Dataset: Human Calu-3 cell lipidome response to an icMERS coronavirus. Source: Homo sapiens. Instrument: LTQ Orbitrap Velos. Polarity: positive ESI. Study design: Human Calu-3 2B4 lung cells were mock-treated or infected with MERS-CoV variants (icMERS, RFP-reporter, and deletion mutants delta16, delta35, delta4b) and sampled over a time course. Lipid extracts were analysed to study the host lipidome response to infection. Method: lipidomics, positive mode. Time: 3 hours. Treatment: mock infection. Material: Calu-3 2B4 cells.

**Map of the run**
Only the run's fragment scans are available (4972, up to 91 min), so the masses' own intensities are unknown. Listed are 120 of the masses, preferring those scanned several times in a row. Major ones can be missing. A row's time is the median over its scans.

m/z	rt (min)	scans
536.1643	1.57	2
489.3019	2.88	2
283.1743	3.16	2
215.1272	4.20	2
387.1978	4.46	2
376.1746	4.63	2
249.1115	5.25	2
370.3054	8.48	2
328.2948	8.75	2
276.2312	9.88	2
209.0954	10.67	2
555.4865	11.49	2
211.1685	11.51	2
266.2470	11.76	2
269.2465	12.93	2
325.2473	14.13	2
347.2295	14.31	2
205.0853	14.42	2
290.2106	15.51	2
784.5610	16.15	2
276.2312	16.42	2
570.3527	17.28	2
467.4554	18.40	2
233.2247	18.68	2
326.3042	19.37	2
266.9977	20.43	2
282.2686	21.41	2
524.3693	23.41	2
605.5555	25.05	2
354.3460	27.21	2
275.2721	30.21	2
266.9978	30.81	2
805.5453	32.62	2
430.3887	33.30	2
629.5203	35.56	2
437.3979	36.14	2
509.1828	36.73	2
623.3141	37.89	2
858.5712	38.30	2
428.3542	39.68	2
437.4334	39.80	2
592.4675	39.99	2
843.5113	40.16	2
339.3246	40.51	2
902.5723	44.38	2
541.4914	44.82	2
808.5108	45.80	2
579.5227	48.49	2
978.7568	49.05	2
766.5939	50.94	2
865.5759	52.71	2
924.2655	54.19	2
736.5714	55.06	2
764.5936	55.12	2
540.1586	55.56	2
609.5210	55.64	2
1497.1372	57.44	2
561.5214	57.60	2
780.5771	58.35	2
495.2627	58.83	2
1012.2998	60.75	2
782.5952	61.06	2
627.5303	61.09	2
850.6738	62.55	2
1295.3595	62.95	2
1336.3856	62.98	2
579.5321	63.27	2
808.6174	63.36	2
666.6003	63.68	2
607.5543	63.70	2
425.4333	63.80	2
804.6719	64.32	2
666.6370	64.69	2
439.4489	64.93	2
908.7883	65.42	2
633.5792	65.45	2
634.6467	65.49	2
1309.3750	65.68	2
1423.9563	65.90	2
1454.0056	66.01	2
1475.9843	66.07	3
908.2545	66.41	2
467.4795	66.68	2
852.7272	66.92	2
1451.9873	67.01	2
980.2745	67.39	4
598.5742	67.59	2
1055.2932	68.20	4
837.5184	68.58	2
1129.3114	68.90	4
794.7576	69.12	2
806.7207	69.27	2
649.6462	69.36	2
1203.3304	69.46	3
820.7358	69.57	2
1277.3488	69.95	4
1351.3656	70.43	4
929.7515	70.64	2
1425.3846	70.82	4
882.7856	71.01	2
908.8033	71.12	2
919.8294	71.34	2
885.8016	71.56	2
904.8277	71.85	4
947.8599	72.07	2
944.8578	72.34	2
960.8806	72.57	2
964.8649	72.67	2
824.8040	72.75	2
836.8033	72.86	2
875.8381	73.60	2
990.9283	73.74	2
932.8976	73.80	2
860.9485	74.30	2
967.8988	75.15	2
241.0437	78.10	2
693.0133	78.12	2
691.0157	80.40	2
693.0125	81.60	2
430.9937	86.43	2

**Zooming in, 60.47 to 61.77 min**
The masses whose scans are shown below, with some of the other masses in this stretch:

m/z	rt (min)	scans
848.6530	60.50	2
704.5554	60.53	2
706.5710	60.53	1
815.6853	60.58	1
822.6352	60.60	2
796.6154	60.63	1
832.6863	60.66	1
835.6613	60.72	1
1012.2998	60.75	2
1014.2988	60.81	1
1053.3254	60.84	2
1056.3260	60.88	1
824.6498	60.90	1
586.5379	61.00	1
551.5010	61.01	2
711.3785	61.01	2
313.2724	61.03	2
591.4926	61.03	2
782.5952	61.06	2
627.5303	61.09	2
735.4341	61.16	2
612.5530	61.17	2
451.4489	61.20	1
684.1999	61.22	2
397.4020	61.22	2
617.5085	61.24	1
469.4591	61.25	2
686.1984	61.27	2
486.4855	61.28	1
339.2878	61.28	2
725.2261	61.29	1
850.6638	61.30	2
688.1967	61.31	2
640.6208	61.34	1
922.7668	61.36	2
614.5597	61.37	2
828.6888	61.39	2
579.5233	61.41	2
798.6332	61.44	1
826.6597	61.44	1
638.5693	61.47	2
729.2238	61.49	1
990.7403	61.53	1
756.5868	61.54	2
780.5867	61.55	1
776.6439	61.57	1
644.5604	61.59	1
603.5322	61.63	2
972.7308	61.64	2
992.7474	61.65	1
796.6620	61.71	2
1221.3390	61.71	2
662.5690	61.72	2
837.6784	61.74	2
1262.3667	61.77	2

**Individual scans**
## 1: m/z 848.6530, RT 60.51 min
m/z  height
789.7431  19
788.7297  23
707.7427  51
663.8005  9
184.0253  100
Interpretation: Best ion formula, uncertain: C48H91NNaO9+. This scan alone may not settle the call.

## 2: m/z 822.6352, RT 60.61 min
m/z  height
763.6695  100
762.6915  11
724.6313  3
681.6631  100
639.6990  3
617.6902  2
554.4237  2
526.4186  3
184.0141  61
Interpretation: Ion formula C48H89NO7P+; adduct and structure open. This scan alone may not settle the call.

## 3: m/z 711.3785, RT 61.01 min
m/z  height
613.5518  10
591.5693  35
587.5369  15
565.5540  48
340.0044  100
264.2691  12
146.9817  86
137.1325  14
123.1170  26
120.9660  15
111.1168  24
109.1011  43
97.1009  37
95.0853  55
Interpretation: Fragments with one fitting formula: 137.1325 C10H17+, 123.1170 C9H15+, 111.1168 C8H15+, 109.1011 C8H13+, 97.1009 C7H13+, 95.0853 C7H11+. Formula: undetermined. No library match.

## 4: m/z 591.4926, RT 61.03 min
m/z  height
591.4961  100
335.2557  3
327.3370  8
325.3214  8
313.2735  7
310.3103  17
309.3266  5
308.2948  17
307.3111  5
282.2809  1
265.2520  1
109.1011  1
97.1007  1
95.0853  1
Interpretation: Best ion formula, uncertain: C35H68NaO5+.

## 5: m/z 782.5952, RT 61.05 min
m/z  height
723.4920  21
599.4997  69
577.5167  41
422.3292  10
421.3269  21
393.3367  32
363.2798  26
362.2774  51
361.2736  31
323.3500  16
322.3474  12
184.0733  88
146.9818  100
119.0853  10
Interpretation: Fragments with one fitting formula: 119.0853 C9H11+. Formula: undetermined. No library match.

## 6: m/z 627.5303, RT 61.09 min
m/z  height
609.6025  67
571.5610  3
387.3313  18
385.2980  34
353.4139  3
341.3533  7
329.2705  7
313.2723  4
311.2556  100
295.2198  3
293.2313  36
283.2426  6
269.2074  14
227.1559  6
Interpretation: Ion formula C41H71O4+; adduct and structure open. This scan alone may not settle the call. Some main peaks are unassigned, so the spectrum may be mixed.

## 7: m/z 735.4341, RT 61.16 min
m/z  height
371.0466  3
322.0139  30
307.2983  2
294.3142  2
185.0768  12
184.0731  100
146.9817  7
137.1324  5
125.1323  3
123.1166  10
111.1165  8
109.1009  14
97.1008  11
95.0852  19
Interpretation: Fragments with one fitting formula: 123.1166 C9H15+, 111.1165 C8H15+, 109.1009 C8H13+, 97.1008 C7H13+, 95.0852 C7H11+. Formula: undetermined. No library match.

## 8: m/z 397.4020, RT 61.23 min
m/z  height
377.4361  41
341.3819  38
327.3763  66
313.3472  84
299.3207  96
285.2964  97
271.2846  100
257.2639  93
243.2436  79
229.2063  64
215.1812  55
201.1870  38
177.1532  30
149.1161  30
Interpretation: Best ion formula, uncertain: C26H53O2+. Some main peaks are unassigned, so the spectrum may be mixed.

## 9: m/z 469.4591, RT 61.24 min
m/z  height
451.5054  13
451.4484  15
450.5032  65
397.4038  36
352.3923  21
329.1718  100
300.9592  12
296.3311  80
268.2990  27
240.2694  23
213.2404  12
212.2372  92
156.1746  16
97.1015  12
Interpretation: Best ion formula, uncertain: C30H61O3+. This scan alone may not settle the call.

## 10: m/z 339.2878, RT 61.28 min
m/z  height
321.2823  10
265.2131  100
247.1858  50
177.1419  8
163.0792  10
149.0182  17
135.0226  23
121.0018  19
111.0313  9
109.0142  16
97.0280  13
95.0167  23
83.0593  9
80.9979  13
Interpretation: Ion formula C21H39O3+; adduct and structure open. This scan alone may not settle the call. Some main peaks are unassigned, so the spectrum may be mixed.

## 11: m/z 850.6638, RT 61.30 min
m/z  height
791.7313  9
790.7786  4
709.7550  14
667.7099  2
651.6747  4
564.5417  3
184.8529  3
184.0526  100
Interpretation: C50H93NO7P+; most likely C50H92NO7P as [M+H]+. No structure assigned. This scan alone may not settle the call. Estimated probability 0.74.

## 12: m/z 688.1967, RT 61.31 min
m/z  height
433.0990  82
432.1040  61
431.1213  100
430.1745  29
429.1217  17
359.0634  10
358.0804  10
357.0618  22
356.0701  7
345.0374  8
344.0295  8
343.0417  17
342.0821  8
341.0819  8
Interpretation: Tentative formulas, best first: C34H35NNaO13+ 0.18. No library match.

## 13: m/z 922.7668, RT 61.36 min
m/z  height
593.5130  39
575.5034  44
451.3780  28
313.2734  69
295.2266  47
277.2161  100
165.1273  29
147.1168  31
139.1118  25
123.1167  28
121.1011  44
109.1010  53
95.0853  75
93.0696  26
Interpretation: Best ion formula, uncertain: C55H104NO9+.
Peaks:
- 593.5130: C37H69O5+
- 575.5034: C37H67O4+
- 451.3780: C28H51O4+
- 313.2734: C19H37O3+
- 295.2266: C18H31O3+
- 277.2161: C18H29O2+
- 165.1273: C11H17O+
- 147.1168: C11H15+
- 139.1118: C9H15O+
- 123.1167: C9H15+
- 121.1011: C9H13+
- 109.1010: C8H13+
- 95.0853: C7H11+
- 93.0696: C7H9+

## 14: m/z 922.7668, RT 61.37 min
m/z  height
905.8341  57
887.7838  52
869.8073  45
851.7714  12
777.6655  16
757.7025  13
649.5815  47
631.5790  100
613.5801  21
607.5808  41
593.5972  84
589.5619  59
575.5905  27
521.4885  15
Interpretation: Ion formula C55H104NO9+; adduct and structure open. This scan alone may not settle the call.

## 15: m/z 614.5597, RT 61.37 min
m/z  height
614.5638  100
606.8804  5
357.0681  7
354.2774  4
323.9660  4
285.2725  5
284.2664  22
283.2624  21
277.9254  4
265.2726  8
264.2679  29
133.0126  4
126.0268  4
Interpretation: Best ion formula, uncertain: C37H74NO5+. The selected precursor is its M+2 isotope peak.

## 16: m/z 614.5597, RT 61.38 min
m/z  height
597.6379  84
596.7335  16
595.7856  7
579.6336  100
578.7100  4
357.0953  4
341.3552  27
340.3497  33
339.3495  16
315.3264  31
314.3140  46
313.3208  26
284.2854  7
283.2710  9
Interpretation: Best ion formula, uncertain: C37H74NO5+. The selected precursor is its M+2 isotope peak.

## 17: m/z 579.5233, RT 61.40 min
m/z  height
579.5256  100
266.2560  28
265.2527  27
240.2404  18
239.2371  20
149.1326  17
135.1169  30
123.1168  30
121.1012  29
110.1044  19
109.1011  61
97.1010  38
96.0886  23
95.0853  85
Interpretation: Fragments with one fitting formula: 149.1326 C11H17+, 135.1169 C10H15+, 123.1168 C9H15+, 121.1012 C9H13+, 109.1011 C8H13+, 97.1010 C7H13+, 95.0853 C7H11+. Formula: undetermined. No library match.

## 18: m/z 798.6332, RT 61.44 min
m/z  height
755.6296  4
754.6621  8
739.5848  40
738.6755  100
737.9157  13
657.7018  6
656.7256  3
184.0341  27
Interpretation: Best ion formula, uncertain: C46H89NO7P+. This scan alone may not settle the call. Some main peaks are unassigned, so the spectrum may be mixed.

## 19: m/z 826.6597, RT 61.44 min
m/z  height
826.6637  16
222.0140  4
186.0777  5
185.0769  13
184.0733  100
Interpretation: C48H93NO7P+; most likely C48H92NO7P as [M+H]+. No structure assigned. Estimated probability 0.88. Likely class: Glycerophospholipids.
Peaks:
- 826.6637: precursor
- 184.0733: C5H15NO4P+

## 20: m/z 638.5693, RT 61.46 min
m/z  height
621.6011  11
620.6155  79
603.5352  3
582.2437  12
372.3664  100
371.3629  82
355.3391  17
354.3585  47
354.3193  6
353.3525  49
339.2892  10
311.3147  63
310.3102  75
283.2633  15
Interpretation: Best ion formula, uncertain: C39H76NO5+.

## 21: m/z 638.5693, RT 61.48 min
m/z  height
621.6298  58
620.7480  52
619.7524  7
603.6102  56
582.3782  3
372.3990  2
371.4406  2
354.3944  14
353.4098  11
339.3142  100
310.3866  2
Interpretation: Best ion formula, uncertain: C39H76NO5+. This scan alone may not settle the call. Some main peaks are unassigned, so the spectrum may be mixed.

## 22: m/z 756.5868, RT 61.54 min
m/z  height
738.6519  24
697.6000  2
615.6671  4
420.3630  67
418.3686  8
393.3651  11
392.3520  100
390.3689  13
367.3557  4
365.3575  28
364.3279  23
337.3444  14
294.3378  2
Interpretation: Ion formula C43H83NO7P+; adduct and structure open. This scan alone may not settle the call.

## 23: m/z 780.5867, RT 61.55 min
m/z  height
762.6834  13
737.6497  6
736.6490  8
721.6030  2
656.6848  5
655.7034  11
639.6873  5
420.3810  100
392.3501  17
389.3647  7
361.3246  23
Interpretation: Ion formula C45H83NO7P+; adduct and structure open. This scan alone may not settle the call.

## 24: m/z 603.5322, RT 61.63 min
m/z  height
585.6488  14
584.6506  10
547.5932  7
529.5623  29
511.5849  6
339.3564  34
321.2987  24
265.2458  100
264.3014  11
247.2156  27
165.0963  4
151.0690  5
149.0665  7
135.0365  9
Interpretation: Best ion formula, uncertain: C39H71O4+. Some main peaks are unassigned, so the spectrum may be mixed.

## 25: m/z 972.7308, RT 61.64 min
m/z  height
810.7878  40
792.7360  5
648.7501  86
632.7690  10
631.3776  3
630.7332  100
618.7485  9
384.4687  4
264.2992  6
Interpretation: Ion formula C54H102NO13+; adduct and structure open. This scan alone may not settle the call.

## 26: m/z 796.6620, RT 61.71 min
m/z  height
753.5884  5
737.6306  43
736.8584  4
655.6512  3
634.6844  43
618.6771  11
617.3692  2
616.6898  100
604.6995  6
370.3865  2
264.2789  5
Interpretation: A weak lead: HexCer 41:2;O2, C47H89NO8, [M+H]+. Estimated probability 0.64.
Peaks:
- 737.6306: C45H85O7+ (loss of C2H5NO)
- 634.6844: C43H88NO+ (loss of C4H2O7)

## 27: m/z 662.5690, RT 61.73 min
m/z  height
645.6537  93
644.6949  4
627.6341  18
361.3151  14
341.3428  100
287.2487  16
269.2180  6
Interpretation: Best ion formula, uncertain: C41H76NO5+. This scan alone may not settle the call. Some main peaks are unassigned, so the spectrum may be mixed.

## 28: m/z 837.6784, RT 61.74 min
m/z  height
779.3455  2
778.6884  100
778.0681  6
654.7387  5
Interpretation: Ion formula C47H95N2NaO6P+; adduct and structure open. This scan alone may not settle the call.

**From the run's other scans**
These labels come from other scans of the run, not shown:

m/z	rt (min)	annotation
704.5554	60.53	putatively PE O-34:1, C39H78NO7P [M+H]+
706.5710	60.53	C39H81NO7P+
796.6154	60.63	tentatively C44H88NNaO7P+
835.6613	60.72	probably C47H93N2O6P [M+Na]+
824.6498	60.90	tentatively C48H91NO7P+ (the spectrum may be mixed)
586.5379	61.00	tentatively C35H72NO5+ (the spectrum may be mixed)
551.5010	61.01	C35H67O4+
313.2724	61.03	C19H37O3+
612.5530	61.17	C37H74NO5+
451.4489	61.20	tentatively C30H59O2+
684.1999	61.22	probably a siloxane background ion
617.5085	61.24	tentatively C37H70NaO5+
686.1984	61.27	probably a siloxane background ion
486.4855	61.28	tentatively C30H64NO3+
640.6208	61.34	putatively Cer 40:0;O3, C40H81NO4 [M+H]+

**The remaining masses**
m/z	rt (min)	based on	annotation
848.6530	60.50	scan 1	tentatively C48H91NNaO9+
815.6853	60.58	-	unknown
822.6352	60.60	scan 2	probably C48H89NO7P+
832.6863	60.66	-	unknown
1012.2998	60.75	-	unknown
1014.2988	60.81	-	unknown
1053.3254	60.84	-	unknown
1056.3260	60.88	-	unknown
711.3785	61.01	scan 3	unknown
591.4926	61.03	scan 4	tentatively C35H68NaO5+
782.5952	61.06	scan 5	unknown
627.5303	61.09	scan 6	probably C41H71O4+ (the spectrum may be mixed)
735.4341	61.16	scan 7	unknown
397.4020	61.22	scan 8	tentatively C26H53O2+ (the spectrum may be mixed)
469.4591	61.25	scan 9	tentatively C30H61O3+
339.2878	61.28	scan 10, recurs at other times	probably C21H39O3+ (the spectrum may be mixed) (perhaps background, or a peak's tail)
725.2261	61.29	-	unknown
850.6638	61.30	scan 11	probably C50H92NO7P [M+H]+
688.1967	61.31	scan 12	unknown
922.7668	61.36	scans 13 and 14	tentatively C55H104NO9+
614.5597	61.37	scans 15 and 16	perhaps an isotope peak of C37H74NO5+
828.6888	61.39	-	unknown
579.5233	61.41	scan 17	unknown
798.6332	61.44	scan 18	tentatively C46H89NO7P+ (the spectrum may be mixed)
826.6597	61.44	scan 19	probably C48H92NO7P [M+H]+
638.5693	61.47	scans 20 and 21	tentatively C39H76NO5+
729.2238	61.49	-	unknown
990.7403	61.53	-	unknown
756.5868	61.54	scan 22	probably C43H83NO7P+
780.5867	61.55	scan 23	probably C45H83NO7P+
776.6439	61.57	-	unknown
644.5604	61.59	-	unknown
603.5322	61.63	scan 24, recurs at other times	tentatively C39H71O4+ (the spectrum may be mixed) (perhaps background, or a peak's tail)
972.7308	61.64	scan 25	probably C54H102NO13+
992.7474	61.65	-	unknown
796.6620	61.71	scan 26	tentatively HexCer 41:2;O2, C47H89NO8 [M+H]+
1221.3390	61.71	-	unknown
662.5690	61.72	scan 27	tentatively C41H76NO5+ (the spectrum may be mixed)
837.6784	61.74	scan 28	probably C47H95N2NaO6P+
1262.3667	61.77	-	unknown